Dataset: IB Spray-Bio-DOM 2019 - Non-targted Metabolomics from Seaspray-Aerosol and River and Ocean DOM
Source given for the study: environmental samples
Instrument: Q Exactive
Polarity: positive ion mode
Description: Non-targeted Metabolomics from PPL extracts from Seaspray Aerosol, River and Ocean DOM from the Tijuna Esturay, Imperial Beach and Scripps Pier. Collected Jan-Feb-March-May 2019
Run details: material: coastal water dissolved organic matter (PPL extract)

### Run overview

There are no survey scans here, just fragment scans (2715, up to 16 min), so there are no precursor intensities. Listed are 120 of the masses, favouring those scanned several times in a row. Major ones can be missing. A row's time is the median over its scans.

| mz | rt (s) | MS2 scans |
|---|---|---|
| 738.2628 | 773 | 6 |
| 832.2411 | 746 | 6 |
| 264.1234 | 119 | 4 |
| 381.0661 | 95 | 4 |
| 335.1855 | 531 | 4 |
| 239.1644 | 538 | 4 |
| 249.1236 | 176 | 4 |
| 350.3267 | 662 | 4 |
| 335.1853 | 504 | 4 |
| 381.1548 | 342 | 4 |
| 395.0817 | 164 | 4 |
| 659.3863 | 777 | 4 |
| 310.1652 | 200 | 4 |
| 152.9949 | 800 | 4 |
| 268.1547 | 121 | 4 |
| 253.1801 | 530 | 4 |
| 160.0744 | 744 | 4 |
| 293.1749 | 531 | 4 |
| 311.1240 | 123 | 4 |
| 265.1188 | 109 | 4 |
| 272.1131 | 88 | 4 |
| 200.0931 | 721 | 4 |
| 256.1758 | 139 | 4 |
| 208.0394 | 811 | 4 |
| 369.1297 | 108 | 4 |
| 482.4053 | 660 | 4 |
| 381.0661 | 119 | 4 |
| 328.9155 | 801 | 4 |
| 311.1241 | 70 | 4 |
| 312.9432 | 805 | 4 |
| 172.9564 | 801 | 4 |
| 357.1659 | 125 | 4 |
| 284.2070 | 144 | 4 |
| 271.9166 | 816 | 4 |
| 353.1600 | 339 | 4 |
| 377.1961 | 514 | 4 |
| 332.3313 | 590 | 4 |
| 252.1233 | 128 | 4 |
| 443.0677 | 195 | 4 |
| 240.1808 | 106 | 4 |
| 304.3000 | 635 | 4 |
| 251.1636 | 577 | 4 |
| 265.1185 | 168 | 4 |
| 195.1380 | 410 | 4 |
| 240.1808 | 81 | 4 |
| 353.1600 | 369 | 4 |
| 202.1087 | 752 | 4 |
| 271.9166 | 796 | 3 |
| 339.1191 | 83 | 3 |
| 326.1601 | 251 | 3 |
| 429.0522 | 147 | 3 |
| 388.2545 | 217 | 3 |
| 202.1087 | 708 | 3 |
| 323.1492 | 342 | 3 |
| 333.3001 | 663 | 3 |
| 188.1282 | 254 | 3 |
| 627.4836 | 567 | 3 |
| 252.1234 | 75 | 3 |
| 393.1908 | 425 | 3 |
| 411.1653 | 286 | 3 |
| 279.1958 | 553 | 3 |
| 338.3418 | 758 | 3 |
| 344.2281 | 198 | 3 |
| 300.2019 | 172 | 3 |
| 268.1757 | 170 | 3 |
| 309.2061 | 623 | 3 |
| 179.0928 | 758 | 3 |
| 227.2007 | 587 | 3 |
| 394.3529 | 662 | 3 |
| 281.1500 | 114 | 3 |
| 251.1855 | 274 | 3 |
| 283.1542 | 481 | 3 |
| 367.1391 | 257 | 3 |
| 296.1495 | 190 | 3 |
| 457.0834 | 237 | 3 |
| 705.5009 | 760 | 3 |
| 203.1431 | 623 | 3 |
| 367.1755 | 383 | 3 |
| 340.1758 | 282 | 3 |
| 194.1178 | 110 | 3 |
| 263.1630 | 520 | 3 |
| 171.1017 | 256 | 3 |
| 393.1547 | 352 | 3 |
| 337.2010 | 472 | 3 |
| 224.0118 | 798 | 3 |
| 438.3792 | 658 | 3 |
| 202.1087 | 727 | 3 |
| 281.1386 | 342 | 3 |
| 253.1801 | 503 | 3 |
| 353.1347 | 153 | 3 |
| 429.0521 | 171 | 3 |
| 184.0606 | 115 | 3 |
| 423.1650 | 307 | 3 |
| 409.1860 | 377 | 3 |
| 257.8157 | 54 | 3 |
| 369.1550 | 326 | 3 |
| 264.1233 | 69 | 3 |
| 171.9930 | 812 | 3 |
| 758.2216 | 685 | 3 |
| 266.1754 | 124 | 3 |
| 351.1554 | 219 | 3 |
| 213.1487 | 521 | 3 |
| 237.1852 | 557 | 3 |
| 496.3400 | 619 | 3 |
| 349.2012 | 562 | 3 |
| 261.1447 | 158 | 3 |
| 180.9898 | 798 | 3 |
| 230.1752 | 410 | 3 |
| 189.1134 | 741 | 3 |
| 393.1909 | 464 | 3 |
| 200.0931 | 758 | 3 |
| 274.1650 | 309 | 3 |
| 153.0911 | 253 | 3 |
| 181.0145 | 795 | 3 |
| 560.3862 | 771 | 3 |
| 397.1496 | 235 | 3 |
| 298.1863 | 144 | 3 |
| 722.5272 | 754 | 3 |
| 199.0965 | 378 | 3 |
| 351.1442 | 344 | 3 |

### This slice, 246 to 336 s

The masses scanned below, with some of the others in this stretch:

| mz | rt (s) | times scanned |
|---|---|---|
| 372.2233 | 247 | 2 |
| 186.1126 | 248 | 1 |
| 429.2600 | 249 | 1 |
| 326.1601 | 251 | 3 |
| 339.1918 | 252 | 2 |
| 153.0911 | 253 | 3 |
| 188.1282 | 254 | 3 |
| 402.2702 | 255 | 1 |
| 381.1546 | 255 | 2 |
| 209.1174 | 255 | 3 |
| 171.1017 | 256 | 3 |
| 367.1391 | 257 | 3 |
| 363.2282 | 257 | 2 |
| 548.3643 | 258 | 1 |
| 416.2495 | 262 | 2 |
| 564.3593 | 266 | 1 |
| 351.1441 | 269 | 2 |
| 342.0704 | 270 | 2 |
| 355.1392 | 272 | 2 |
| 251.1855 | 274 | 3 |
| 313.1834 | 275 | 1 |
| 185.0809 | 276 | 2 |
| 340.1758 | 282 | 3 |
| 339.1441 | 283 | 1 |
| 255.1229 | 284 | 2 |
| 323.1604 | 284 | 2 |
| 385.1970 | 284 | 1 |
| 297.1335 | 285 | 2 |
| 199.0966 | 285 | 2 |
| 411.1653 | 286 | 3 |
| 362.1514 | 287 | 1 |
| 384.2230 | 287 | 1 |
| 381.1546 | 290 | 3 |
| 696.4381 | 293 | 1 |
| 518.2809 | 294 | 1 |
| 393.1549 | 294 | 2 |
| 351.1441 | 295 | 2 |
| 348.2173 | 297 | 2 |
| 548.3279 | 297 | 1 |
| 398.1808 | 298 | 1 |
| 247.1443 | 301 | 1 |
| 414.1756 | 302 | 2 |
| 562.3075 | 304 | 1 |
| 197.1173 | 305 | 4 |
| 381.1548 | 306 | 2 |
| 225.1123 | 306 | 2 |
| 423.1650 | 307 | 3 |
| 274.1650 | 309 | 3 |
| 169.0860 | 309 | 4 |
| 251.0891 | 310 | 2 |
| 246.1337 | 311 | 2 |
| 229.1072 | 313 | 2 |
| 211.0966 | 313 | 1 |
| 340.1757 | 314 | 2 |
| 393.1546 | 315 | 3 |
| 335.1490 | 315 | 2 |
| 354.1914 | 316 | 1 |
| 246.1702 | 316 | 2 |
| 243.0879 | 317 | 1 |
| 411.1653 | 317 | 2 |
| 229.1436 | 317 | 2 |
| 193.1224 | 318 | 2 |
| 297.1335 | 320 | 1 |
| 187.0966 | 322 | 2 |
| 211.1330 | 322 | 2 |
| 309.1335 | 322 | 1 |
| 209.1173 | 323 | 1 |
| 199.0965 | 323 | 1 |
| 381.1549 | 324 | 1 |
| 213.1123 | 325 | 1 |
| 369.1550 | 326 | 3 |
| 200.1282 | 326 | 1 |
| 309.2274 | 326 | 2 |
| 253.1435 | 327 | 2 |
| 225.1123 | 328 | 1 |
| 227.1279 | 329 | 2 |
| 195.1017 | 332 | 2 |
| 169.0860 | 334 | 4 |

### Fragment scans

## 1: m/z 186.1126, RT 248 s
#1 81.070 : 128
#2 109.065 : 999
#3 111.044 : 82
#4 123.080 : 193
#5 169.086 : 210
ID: C9H16NO3+; most likely C9H12O3 as [M+NH4]+. No structure assigned. Confidence 0.96.
Fragment ions:
81.070 C6H9+
109.065 C7H9O+ (loss of C2H7NO2)
111.044 C6H7O2+ (loss of C3H9NO)
169.086 C9H13O3+ (loss of NH3)
Possible structures for C9H12O3 [M+NH4]+ (probability):
3-methyl-2-(3-oxobutyl)-2H-furan-5-one, CC(=O)CCC1OC(=O)C=C1C: 0.08
3,5-dimethyl-5-(2-oxopropyl)furan-2-one, CC(=O)CC1(C)C=C(C)C(=O)O1: 0.03
not listed: 0.89

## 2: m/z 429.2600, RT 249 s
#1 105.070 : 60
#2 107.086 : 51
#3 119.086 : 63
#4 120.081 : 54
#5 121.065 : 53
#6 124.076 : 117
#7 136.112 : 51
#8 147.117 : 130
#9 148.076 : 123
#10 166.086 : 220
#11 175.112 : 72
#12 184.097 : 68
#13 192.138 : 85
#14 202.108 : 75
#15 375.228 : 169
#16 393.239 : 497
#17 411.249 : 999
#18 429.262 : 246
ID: C21H37N2O7+; most likely C21H36N2O7 as [M+H]+. No structure assigned. Confidence 0.98.
Fragment ions:
105.070 C8H9+
107.086 C8H11+
119.086 C9H11+
120.081 C8H10N+
121.065 C8H9O+
124.076 C7H10NO+
136.112 C9H14N+
147.117 C11H15+
148.076 C9H10NO+
166.086 C9H12NO2+
175.112 C12H15O+
184.097 C9H14NO3+
192.138 C12H18NO+
202.108 C9H16NO4+
375.228 C21H31N2O4+ (loss of 3 H2O)
393.239 C21H33N2O5+ (loss of 2 H2O)
411.249 C21H35N2O6+ (loss of H2O)
429.262 precursor

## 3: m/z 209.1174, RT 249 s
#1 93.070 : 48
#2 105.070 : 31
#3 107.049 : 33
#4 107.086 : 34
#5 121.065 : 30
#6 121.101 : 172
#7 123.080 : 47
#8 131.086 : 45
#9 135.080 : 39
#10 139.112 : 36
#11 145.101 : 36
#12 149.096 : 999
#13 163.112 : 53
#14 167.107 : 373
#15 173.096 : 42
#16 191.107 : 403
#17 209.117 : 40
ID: Ion formula C12H17O3+; adduct and structure open. May be an in-source fragment. Confidence 1.00.
Fragment ions:
93.070 C7H9+
131.086 C10H11+ (loss of C2H6O3)
149.096 C10H13O+ (loss of C2H4O2)
163.112 C11H15O+ (loss of CH2O2)
167.107 C10H15O2+ (loss of C2H2O)
173.096 C12H13O+ (loss of 2 H2O)
191.107 C12H15O2+ (loss of H2O)
209.117 precursor

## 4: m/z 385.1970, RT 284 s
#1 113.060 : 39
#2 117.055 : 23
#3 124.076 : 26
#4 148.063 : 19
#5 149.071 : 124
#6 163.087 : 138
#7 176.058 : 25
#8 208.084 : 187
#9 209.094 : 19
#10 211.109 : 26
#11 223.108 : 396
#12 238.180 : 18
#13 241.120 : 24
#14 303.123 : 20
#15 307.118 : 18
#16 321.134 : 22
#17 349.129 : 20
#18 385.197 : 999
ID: Fragments with one fitting formula: 124.076 C7H10NO+, 117.055 C5H9O3+, 113.060 C6H9O2+. Candidate ion formulas, none certain: C18H29N2O7+, score 0.47. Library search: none.

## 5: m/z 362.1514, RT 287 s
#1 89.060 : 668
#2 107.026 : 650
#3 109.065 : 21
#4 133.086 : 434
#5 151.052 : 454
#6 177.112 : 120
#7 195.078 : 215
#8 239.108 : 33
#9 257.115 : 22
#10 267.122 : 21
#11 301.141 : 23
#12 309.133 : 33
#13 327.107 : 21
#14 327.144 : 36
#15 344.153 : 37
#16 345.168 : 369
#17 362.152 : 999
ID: Candidate ion formulas, none certain: C19H25NO4P+, score 0.54. If C19H25NO4P+: assigned product ions: 195.078 C7H16O4P+, 151.052 C5H12O3P+. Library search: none.

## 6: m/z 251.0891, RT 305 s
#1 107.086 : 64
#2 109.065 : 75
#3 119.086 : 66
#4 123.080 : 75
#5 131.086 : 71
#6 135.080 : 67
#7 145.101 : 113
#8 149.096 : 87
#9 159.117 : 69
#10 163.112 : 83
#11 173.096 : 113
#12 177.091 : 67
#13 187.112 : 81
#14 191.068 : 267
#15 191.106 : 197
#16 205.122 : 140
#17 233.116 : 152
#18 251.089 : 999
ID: C11H16NaO5+; most likely C11H16O5 as [M+Na]+. No structure assigned. Confidence 0.82.
Fragment ions:
107.086 C8H11+
109.065 C7H9O+
119.086 C9H11+
131.086 C10H11+
135.080 C9H11O+
149.096 C10H13O+
177.091 C11H13O2+
191.068 C9H12NaO3+ (loss of C2H4O2)
251.089 precursor

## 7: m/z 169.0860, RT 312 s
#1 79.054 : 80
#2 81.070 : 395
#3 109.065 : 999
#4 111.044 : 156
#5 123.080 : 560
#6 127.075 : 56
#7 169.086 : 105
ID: Ion formula C9H13O3+; adduct and structure open. Confidence 1.00.
Fragment ions:
79.054 C6H7+ (loss of C3H6O3)
81.070 C6H9+ (loss of C3H4O3)
109.065 C7H9O+ (loss of C2H4O2)
111.044 C6H7O2+ (loss of C3H6O)
127.075 C7H11O2+ (loss of C2H2O)
169.086 precursor

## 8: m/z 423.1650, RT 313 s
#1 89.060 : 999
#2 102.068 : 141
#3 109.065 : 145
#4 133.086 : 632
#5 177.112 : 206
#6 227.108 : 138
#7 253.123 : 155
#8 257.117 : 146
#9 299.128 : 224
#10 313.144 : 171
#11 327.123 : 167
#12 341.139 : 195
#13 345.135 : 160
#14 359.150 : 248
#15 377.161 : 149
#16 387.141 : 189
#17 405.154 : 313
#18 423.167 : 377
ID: C21H27O9+; most likely C21H26O9 as [M+H]+. No structure assigned. Confidence 0.96.
Fragment ions:
89.060 C4H9O2+
109.065 C7H9O+
133.086 C6H13O3+
177.112 C8H17O4+
227.108 C15H15O2+
253.123 C17H17O2+
257.117 C16H17O3+
299.128 C18H19O4+
313.144 C19H21O4+
327.123 C19H19O5+
341.139 C20H21O5+
359.150 C20H23O6+ (loss of CH2O2 + H2O)
405.154 C21H25O8+ (loss of H2O)
423.167 precursor

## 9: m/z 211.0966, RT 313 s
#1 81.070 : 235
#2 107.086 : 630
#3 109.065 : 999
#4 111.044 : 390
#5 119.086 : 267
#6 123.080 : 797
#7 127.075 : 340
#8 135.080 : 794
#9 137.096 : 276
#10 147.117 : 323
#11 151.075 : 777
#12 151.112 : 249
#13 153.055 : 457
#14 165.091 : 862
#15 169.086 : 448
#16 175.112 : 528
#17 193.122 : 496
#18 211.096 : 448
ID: Ion formula C11H15O4+; adduct and structure open. Confidence 1.00.
Fragment ions:
81.070 C6H9+
107.086 C8H11+
109.065 C7H9O+
111.044 C6H7O2+
119.086 C9H11+ (loss of C2H4O4)
127.075 C7H11O2+ (loss of C4H4O2)
135.080 C9H11O+ (loss of C2H4O3)
137.096 C9H13O+ (loss of C2H2O3)
151.075 C9H11O2+ (loss of C2H4O2)
153.055 C8H9O3+ (loss of C3H6O)
165.091 C10H13O2+ (loss of CH2O2)
169.086 C9H13O3+ (loss of C2H2O)
211.096 precursor

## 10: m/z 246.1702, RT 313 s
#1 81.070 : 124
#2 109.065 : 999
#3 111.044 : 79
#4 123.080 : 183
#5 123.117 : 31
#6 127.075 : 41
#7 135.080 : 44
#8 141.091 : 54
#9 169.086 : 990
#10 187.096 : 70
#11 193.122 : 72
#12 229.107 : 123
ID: Ion formula C12H24NO4+; adduct and structure open. Confidence 1.00.
Fragment ions:
81.070 C6H9+
109.065 C7H9O+
111.044 C6H7O2+
127.075 C7H11O2+
135.080 C9H11O+
141.091 C8H13O2+
169.086 C9H13O3+
187.096 C9H15O4+ (loss of C3H9N)
193.122 C12H17O2+ (loss of 2 H2O + NH3)

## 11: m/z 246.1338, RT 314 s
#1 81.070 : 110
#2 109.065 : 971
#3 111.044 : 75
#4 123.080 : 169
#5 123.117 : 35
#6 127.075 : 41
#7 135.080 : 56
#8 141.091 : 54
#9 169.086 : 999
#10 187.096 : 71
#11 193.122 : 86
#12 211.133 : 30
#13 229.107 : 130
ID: Elutes with scan 6, and together they fit one molecule, C11H16O5, as [M+Na]+ there and [M+NH4]+ here. So this ion is probably C11H20NO5+.
Fragment ions:
81.070 C6H9+
109.065 C7H9O+
111.044 C6H7O2+
127.075 C7H11O2+
135.080 C9H11O+
141.091 C8H13O2+
169.086 C9H13O3+ (loss of C2H7NO2)
187.096 C9H15O4+ (loss of C2H5NO)
229.107 C11H17O5+ (loss of NH3)

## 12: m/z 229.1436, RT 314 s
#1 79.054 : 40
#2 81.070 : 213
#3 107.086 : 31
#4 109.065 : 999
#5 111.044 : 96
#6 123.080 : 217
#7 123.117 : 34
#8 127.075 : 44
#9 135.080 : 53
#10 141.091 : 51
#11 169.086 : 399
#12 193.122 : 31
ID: C12H21O4+; most likely C12H20O4 as [M+H]+. No structure assigned. Confidence 0.92.
Fragment ions:
79.054 C6H7+
81.070 C6H9+
109.065 C7H9O+
111.044 C6H7O2+
127.075 C7H11O2+
135.080 C9H11O+
141.091 C8H13O2+ (loss of C4H8O2)
169.086 C9H13O3+ (loss of C3H8O)

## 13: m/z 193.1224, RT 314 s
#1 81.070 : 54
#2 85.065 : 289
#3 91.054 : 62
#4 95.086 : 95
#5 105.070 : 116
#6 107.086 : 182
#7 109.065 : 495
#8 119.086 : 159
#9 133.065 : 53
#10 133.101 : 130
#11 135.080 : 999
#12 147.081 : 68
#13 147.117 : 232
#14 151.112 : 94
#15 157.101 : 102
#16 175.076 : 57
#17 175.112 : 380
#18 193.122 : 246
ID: Comes out with scan 12, and the two masses fit one molecule, C12H20O4, as [M+H]+ there and [M+H-2H2O]+ here. The ion is then C12H17O2+.
Fragment ions:
81.070 C6H9+
85.065 C5H9O+
91.054 C7H7+
95.086 C7H11+ (loss of C5H6O2)
105.070 C8H9+ (loss of C4H8O2)
107.086 C8H11+ (loss of C4H6O2)
109.065 C7H9O+ (loss of C5H8O)
119.086 C9H11+ (loss of C3H6O2)
133.065 C9H9O+ (loss of C3H8O)
133.101 C10H13+ (loss of C2H4O2)
135.080 C9H11O+ (loss of C3H6O)
147.081 C10H11O+ (loss of C2H6O)
147.117 C11H15+ (loss of CH2O2)
151.112 C10H15O+ (loss of C2H2O)
157.101 C12H13+ (loss of 2 H2O)
175.112 C12H15O+ (loss of H2O)
193.122 precursor

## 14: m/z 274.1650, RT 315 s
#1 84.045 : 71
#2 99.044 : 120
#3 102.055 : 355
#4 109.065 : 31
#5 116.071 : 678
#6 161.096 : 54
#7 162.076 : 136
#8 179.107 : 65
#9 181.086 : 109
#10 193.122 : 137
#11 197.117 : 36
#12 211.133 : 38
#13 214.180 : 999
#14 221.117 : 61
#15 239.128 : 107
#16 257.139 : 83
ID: Ion formula C13H24NO5+; adduct and structure open. Confidence 0.94.
Fragment ions:
99.044 C5H7O2+
161.096 C11H13O+
162.076 C6H12NO4+
179.107 C11H15O2+
181.086 C10H13O3+
193.122 C12H17O2+
221.117 C13H17O3+ (loss of 2 H2O + NH3)
239.128 C13H19O4+ (loss of H2O + NH3)
257.139 C13H21O5+ (loss of NH3)

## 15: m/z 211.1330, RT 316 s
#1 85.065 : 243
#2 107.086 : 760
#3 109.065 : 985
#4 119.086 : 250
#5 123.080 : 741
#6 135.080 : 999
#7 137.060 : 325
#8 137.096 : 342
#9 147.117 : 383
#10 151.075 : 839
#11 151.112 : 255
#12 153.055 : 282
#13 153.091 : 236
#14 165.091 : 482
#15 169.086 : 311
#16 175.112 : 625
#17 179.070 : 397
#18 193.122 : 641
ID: Ion formula C12H19O3+; adduct and structure open. Confidence 1.00.
Fragment ions:
85.065 C5H9O+
107.086 C8H11+
109.065 C7H9O+
119.086 C9H11+ (loss of C3H8O3)
135.080 C9H11O+ (loss of C3H8O2)
137.060 C8H9O2+ (loss of C4H10O)
137.096 C9H13O+ (loss of C3H6O2)
147.117 C11H15+ (loss of CH2O2 + H2O)
151.075 C9H11O2+ (loss of C3H8O)
151.112 C10H15O+ (loss of C2H4O2)
153.055 C8H9O3+ (loss of C4H10)
153.091 C9H13O2+ (loss of C3H6O)
165.091 C10H13O2+ (loss of C2H6O)
169.086 C9H13O3+ (loss of C3H6)
175.112 C12H15O+ (loss of 2 H2O)
193.122 C12H17O2+ (loss of H2O)

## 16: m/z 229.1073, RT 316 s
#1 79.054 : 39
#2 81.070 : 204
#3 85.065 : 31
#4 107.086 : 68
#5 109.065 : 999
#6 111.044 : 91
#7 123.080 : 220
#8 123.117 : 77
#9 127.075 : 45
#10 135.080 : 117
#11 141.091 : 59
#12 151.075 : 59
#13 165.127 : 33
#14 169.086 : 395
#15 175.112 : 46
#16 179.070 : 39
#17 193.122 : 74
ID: Appears at about the same time as scan 6, and together they fit one molecule, C11H16O5, as [M+Na]+ there and [M+H]+ here. That would make the ion C11H17O5+.
Fragment ions:
81.070 C6H9+
107.086 C8H11+
109.065 C7H9O+
111.044 C6H7O2+
123.117 C9H15+
127.075 C7H11O2+
135.080 C9H11O+ (loss of C2H6O4)
141.091 C8H13O2+ (loss of C3H4O3)
151.075 C9H11O2+ (loss of C2H6O3)
169.086 C9H13O3+ (loss of C2H4O2)

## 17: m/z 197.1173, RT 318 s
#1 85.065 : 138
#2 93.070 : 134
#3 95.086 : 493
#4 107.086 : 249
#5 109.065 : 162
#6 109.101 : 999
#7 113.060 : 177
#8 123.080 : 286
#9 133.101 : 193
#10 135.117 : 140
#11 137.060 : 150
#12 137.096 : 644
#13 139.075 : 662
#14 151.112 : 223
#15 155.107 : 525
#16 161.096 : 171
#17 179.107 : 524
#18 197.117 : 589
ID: Ion formula C11H17O3+; adduct and structure open. Confidence 0.99.
Fragment ions:
85.065 C5H9O+
93.070 C7H9+
95.086 C7H11+
107.086 C8H11+ (loss of C3H6O3)
109.065 C7H9O+ (loss of C4H8O2)
109.101 C8H13+ (loss of C3H4O3)
113.060 C6H9O2+ (loss of C5H8O)
133.101 C10H13+ (loss of CH2O2 + H2O)
135.117 C10H15+ (loss of CH2O3)
137.060 C8H9O2+ (loss of C3H8O)
137.096 C9H13O+ (loss of C2H4O2)
139.075 C8H11O2+ (loss of C3H6O)
151.112 C10H15O+ (loss of CH2O2)
155.107 C9H15O2+ (loss of C2H2O)
161.096 C11H13O+ (loss of 2 H2O)
179.107 C11H15O2+ (loss of H2O)
197.117 precursor

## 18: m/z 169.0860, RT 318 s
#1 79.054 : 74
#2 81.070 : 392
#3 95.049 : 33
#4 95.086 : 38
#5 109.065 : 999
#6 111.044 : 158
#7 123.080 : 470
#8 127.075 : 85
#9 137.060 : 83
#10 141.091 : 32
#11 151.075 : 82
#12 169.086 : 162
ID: Level 3: related to the [M+H-H2O]+ ion of Vanylglycol, COc1cc(C(O)CO)ccc1O, with +H2 (+2.0157 Da). 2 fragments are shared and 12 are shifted. Ion formula C9H13O3+. Reads as two more hydrogens (a reduced form). The link is tentative.
Fragment ions:
79.054 C6H7+ (loss of C3H6O3)
81.070 C6H9+ (loss of C3H4O3)
95.049 C6H7O+ (loss of C3H6O2)
95.086 C7H11+ (loss of C2H2O3)
109.065 C7H9O+ (loss of C2H4O2)
111.044 C6H7O2+ (loss of C3H6O)
127.075 C7H11O2+ (loss of C2H2O)
137.060 C8H9O2+ (loss of CH4O)
141.091 C8H13O2+ (loss of CO)
151.075 C9H11O2+ (loss of H2O)
169.086 precursor

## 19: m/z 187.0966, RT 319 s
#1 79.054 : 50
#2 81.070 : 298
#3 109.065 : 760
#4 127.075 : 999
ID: Ion formula C9H15O4+; adduct and structure open. Confidence 1.00.
Fragment ions:
79.054 C6H7+
81.070 C6H9+
109.065 C7H9O+ (loss of C2H6O3)
127.075 C7H11O2+ (loss of C2H4O2)

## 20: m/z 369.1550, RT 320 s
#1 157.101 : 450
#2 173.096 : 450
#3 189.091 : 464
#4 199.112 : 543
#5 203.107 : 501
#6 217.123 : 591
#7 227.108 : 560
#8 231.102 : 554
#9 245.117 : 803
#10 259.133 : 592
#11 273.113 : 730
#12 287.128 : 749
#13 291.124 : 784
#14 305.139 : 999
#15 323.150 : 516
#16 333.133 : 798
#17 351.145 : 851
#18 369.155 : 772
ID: C18H25O8+; most likely C18H24O8 as [M+H]+. No structure assigned. Confidence 0.95.
Fragment ions:
157.101 C12H13+
173.096 C12H13O+
189.091 C12H13O2+
199.112 C14H15O+
203.107 C13H15O2+
217.123 C14H17O2+
227.108 C15H15O2+
231.102 C14H15O3+
245.117 C15H17O3+
259.133 C16H19O3+
273.113 C16H17O4+
287.128 C17H19O4+
305.139 C17H21O5+ (loss of CH2O2 + H2O)
323.150 C17H23O6+ (loss of CH2O2)
333.133 C18H21O6+ (loss of 2 H2O)
369.155 precursor

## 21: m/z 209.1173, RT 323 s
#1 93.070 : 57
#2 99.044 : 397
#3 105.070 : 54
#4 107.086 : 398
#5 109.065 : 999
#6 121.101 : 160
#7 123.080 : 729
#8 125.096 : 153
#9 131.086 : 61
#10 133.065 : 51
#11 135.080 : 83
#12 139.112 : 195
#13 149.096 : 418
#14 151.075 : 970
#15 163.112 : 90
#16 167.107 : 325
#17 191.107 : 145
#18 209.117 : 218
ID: Ion formula C12H17O3+; adduct and structure open. Confidence 1.00.
Fragment ions:
93.070 C7H9+
99.044 C5H7O2+
105.070 C8H9+
107.086 C8H11+
109.065 C7H9O+
125.096 C8H13O+ (loss of C4H4O2)
131.086 C10H11+ (loss of C2H6O3)
133.065 C9H9O+ (loss of C3H8O2)
135.080 C9H11O+ (loss of C3H6O2)
139.112 C9H15O+ (loss of C3H2O2)
149.096 C10H13O+ (loss of C2H4O2)
151.075 C9H11O2+ (loss of C3H6O)
163.112 C11H15O+ (loss of CH2O2)
167.107 C10H15O2+ (loss of C2H2O)
191.107 C12H15O2+ (loss of H2O)
209.117 precursor

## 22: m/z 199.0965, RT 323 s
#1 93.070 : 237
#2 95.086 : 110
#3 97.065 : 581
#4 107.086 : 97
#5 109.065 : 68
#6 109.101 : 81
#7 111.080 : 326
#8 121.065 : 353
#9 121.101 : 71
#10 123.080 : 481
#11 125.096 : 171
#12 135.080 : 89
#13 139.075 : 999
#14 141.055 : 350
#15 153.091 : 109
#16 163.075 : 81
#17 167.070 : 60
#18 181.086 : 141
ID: C10H15O4+; most likely C10H14O4 as [M+H]+. No structure assigned. Confidence 0.85.
Fragment ions:
93.070 C7H9+
95.086 C7H11+
97.065 C6H9O+
107.086 C8H11+ (loss of C2H4O4)
109.065 C7H9O+ (loss of C3H6O3)
109.101 C8H13+ (loss of C2H2O4)
111.080 C7H11O+ (loss of C3H4O3)
121.065 C8H9O+ (loss of C2H6O3)
125.096 C8H13O+ (loss of C2H2O3)
135.080 C9H11O+ (loss of CH2O2 + H2O)
139.075 C8H11O2+ (loss of C2H4O2)
141.055 C7H9O3+ (loss of C3H6O)
153.091 C9H13O2+ (loss of CH2O2)
163.075 C10H11O2+ (loss of 2 H2O)
167.070 C9H11O3+ (loss of CH4O)
181.086 C10H13O3+ (loss of H2O)

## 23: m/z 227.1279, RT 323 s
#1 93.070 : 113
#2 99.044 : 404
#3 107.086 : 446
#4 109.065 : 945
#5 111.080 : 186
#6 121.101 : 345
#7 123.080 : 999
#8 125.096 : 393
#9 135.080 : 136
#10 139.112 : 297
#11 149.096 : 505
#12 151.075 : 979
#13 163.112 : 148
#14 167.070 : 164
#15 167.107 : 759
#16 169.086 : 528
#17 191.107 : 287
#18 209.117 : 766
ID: C12H19O4+; most likely C12H18O4 as [M+H]+. No structure assigned. Confidence 0.90.
Fragment ions:
93.070 C7H9+
99.044 C5H7O2+
107.086 C8H11+
109.065 C7H9O+
111.080 C7H11O+
125.096 C8H13O+
135.080 C9H11O+ (loss of C3H8O3)
139.112 C9H15O+ (loss of C3H4O3)
149.096 C10H13O+ (loss of C2H6O3)
151.075 C9H11O2+ (loss of C3H8O2)
163.112 C11H15O+ (loss of CH2O2 + H2O)
167.070 C9H11O3+ (loss of C3H8O)
167.107 C10H15O2+ (loss of C2H4O2)
169.086 C9H13O3+ (loss of C3H6O)
191.107 C12H15O2+ (loss of 2 H2O)
209.117 C12H17O3+ (loss of H2O)

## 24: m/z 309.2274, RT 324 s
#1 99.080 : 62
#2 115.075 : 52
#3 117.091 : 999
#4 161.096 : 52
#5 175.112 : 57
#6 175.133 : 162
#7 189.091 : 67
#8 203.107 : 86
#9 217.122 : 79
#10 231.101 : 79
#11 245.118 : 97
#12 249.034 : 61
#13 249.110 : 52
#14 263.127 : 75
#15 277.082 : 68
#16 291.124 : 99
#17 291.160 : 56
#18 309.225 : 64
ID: C15H33O6+; most likely C15H32O6 as [M+H]+. No structure assigned. Confidence 0.99.
Fragment ions:
99.080 C6H11O+
115.075 C6H11O2+
117.091 C6H13O2+
161.096 C11H13O+
175.133 C9H19O3+
309.225 precursor

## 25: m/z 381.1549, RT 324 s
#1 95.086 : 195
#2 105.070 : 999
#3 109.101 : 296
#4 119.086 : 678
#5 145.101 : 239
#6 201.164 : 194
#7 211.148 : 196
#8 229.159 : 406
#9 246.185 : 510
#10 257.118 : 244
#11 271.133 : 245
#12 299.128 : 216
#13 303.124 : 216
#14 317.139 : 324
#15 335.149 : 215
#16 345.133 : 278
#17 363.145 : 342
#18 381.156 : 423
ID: C19H25O8+; most likely C19H24O8 as [M+H]+. No structure assigned. Confidence 0.91.
Fragment ions:
95.086 C7H11+
105.070 C8H9+
109.101 C8H13+
119.086 C9H11+
145.101 C11H13+
201.164 C15H21+
211.148 C16H19+
229.159 C16H21O+
257.118 C16H17O3+
271.133 C17H19O3+
299.128 C18H19O4+
317.139 C18H21O5+ (loss of CH2O2 + H2O)
335.149 C18H23O6+ (loss of CH2O2)
345.133 C19H21O6+ (loss of 2 H2O)
363.145 C19H23O7+ (loss of H2O)
381.156 precursor

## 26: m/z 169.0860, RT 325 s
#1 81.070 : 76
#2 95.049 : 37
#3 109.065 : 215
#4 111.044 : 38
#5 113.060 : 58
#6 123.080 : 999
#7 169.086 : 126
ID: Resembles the [M+H]+ spectrum of Penicillic acid (C=C(C)C(=O)C(=CC(=O)O)OC, m/z 171.0652); the precursor differs by +CH2 -O. (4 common, 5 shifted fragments) So [M+H]+ of C9H12O3. The link is tentative.
Fragment ions:
81.070 C6H9+ (loss of C3H4O3)
95.049 C6H7O+ (loss of C3H6O2)
109.065 C7H9O+ (loss of C2H4O2)
111.044 C6H7O2+ (loss of C3H6O)
113.060 C6H9O2+ (loss of C3H4O)
169.086 precursor

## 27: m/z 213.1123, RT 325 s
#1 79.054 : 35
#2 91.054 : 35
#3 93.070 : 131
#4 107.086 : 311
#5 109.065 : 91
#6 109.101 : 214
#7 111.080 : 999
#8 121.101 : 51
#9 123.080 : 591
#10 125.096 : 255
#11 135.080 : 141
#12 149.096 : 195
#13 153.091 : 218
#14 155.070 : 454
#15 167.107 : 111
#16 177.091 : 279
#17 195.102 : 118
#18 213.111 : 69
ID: Ion formula C11H17O4+; adduct and structure open. Confidence 1.00.
Fragment ions:
93.070 C7H9+
107.086 C8H11+
109.065 C7H9O+
109.101 C8H13+
111.080 C7H11O+
125.096 C8H13O+ (loss of C3H4O3)
135.080 C9H11O+ (loss of C2H6O3)
149.096 C10H13O+ (loss of CH2O2 + H2O)
153.091 C9H13O2+ (loss of C2H4O2)
155.070 C8H11O3+ (loss of C3H6O)
167.107 C10H15O2+ (loss of CH2O2)
177.091 C11H13O2+ (loss of 2 H2O)
195.102 C11H15O3+ (loss of H2O)
213.111 precursor

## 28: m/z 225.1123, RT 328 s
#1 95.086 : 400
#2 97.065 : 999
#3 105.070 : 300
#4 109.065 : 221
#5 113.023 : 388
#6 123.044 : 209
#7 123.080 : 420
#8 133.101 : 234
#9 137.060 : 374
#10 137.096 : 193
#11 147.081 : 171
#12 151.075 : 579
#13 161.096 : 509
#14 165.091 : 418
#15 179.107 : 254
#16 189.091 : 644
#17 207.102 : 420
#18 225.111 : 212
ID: C12H17O4+; most likely C12H16O4 as [M+H]+. No structure assigned. Confidence 0.82.
Fragment ions:
95.086 C7H11+
97.065 C6H9O+
105.070 C8H9+
109.065 C7H9O+
113.023 C5H5O3+
123.044 C7H7O2+
133.101 C10H13+ (loss of C2H4O4)
137.060 C8H9O2+ (loss of C4H8O2)
137.096 C9H13O+ (loss of C3H4O3)
147.081 C10H11O+ (loss of C2H6O3)
151.075 C9H11O2+ (loss of C3H6O2)
161.096 C11H13O+ (loss of CH2O2 + H2O)
165.091 C10H13O2+ (loss of C2H4O2)
179.107 C11H15O2+ (loss of CH2O2)
189.091 C12H13O2+ (loss of 2 H2O)
207.102 C12H15O3+ (loss of H2O)
225.111 precursor

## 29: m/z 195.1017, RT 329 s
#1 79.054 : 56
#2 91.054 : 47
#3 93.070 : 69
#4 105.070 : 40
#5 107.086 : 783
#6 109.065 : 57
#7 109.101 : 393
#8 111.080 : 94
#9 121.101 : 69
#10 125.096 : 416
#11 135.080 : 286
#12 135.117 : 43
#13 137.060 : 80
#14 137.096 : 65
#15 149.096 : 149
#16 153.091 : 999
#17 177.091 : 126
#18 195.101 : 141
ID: Ion formula C11H15O3+; adduct and structure open. Confidence 1.00.
Fragment ions:
79.054 C6H7+
91.054 C7H7+
93.070 C7H9+
105.070 C8H9+ (loss of C3H6O3)
107.086 C8H11+ (loss of C3H4O3)
109.065 C7H9O+ (loss of C4H6O2)
109.101 C8H13+ (loss of C3H2O3)
111.080 C7H11O+ (loss of C4H4O2)
125.096 C8H13O+ (loss of C3H2O2)
135.080 C9H11O+ (loss of C2H4O2)
137.060 C8H9O2+ (loss of C3H6O)
137.096 C9H13O+ (loss of C2H2O2)
149.096 C10H13O+ (loss of CH2O2)
153.091 C9H13O2+ (loss of C2H2O)
177.091 C11H13O2+ (loss of H2O)
195.101 precursor

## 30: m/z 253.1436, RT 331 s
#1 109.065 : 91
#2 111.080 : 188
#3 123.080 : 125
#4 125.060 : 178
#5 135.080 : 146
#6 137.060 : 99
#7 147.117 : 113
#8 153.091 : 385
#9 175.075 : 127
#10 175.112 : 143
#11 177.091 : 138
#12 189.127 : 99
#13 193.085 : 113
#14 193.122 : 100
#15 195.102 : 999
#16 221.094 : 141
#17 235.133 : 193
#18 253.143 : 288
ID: Ion formula C14H21O4+; adduct and structure open. Confidence 0.99.
Fragment ions:
109.065 C7H9O+
111.080 C7H11O+
125.060 C7H9O2+
135.080 C9H11O+
137.060 C8H9O2+
147.117 C11H15+
153.091 C9H13O2+
175.075 C11H11O2+
175.112 C12H15O+ (loss of C2H6O3)
177.091 C11H13O2+ (loss of C3H8O2)
189.127 C13H17O+ (loss of CH2O2 + H2O)
193.085 C11H13O3+ (loss of C3H8O)
193.122 C12H17O2+ (loss of C2H4O2)
195.102 C11H15O3+ (loss of C3H6O)
235.133 C14H19O3+ (loss of H2O)
253.143 precursor

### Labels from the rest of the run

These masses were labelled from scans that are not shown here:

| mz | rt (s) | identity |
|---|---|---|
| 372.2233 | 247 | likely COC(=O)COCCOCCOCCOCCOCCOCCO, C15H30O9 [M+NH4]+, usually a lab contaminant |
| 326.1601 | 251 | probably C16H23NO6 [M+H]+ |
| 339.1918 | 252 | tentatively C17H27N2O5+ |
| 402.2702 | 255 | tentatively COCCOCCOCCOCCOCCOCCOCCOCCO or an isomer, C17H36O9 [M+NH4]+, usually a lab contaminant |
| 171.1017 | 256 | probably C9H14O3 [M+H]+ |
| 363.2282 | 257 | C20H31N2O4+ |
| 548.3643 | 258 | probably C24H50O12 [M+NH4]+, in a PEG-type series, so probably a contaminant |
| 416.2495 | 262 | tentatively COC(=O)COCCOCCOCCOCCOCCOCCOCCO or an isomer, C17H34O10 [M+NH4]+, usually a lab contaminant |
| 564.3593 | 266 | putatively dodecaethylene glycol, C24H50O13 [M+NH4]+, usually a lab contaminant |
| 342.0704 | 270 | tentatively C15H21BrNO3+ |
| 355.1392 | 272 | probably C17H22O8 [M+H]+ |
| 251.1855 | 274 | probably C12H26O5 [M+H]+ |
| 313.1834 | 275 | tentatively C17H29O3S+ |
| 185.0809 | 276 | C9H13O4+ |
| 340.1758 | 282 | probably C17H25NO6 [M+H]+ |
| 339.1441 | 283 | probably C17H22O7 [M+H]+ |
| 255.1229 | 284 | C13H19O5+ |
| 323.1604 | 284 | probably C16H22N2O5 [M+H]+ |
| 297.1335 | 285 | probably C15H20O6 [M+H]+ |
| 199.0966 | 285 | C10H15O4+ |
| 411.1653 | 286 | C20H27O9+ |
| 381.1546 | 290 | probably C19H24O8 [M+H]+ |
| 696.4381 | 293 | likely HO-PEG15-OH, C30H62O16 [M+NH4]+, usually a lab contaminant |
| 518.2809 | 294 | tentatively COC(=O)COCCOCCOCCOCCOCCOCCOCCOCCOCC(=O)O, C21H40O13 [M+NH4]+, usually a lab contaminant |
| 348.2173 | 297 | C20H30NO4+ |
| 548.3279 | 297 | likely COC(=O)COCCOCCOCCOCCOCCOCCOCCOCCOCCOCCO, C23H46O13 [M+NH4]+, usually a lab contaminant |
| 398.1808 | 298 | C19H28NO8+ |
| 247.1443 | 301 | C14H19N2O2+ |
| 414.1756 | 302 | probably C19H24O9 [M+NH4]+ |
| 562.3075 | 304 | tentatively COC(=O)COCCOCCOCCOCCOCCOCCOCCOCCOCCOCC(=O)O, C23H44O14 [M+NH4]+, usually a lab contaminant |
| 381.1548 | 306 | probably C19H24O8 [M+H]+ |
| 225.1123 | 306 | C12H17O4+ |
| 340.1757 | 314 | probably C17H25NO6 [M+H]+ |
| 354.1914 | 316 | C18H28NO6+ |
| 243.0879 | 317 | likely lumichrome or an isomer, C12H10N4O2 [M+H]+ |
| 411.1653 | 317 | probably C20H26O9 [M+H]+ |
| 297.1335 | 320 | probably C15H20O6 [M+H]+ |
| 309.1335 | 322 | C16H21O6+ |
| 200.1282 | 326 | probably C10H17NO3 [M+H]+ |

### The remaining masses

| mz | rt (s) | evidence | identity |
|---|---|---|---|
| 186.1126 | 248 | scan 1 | probably C9H12O3 [M+NH4]+ |
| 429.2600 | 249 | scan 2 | probably C21H36N2O7 [M+H]+ |
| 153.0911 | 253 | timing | probably [M+H-H2O]+ of the molecule that gives 171.1017 (C9H14O3) |
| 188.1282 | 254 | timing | probably [M+NH4]+ of the molecule that gives 171.1017 (C9H14O3) |
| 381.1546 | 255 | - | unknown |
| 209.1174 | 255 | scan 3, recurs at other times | C12H17O3+ (perhaps background, or a peak's tail) |
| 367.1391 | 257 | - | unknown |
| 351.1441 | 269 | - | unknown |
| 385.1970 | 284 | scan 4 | unknown |
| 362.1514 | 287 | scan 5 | unknown |
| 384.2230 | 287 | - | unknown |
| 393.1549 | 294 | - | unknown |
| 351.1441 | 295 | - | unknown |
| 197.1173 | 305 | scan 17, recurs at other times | C11H17O3+ (perhaps background, or a peak's tail) |
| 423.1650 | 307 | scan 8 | probably C21H26O9 [M+H]+ |
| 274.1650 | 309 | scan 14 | C13H24NO5+ |
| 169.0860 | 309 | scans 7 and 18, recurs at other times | C9H13O3+ (perhaps background, or a peak's tail) |
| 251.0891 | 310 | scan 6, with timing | probably [M+Na]+ of the molecule that gives 229.1072 (C11H16O5) |
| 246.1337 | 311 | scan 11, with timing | probably [M+NH4]+ of the molecule that gives 229.1072 (C11H16O5) |
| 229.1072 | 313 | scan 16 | probably C11H16O5 [M+H]+ |
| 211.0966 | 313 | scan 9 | C11H15O4+ |
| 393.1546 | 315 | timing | probably [M+H-H2O]+ of the molecule that gives 411.1653 (C20H26O9) |
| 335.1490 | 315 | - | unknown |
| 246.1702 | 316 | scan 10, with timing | probably [M+NH4]+ of the molecule that gives 229.1436 (C12H20O4) |
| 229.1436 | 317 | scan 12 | probably C12H20O4 [M+H]+ |
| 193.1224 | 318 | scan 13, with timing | probably [M+H-2H2O]+ of the molecule that gives 229.1436 (C12H20O4) |
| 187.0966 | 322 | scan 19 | C9H15O4+ |
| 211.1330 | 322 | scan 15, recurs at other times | C12H19O3+ (perhaps background, or a peak's tail) |
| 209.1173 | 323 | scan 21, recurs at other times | C12H17O3+ (perhaps background, or a peak's tail) |
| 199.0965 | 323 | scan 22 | probably C10H14O4 [M+H]+ |
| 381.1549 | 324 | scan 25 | probably C19H24O8 [M+H]+ |
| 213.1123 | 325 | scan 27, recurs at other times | C11H17O4+ (perhaps background, or a peak's tail) |
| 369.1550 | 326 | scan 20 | probably C18H24O8 [M+H]+ |
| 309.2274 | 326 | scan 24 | probably C15H32O6 [M+H]+ |
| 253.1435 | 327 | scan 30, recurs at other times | C14H21O4+ (perhaps background, or a peak's tail) |
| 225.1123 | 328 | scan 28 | probably C12H16O4 [M+H]+ |
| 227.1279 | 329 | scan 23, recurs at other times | probably C12H18O4 [M+H]+ (perhaps background, or a peak's tail) |
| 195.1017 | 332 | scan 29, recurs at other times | C11H15O3+ (perhaps background, or a peak's tail) |
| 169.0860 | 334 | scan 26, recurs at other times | probably C9H12O3 [M+H]+ (perhaps background, or a peak's tail) |

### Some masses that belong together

- At 256 s, 3 masses probably come from one molecule, C9H14O3: 171.1017 [M+H]+, 188.1282 [M+NH4]+ and 153.0911 [M+H-H2O]+.
- At 313 s, 3 masses probably come from one molecule, C11H16O5: 229.1072 [M+H]+, 251.0891 [M+Na]+ and 246.1337 [M+NH4]+.
- At 317 s, 2 masses probably come from one molecule, C20H26O9: 411.1653 [M+H]+ and 393.1546 [M+H-H2O]+.
- At 317 s, 3 masses probably come from one molecule, C12H20O4: 229.1436 [M+H]+, 246.1702 [M+NH4]+ and 193.1224 [M+H-2H2O]+.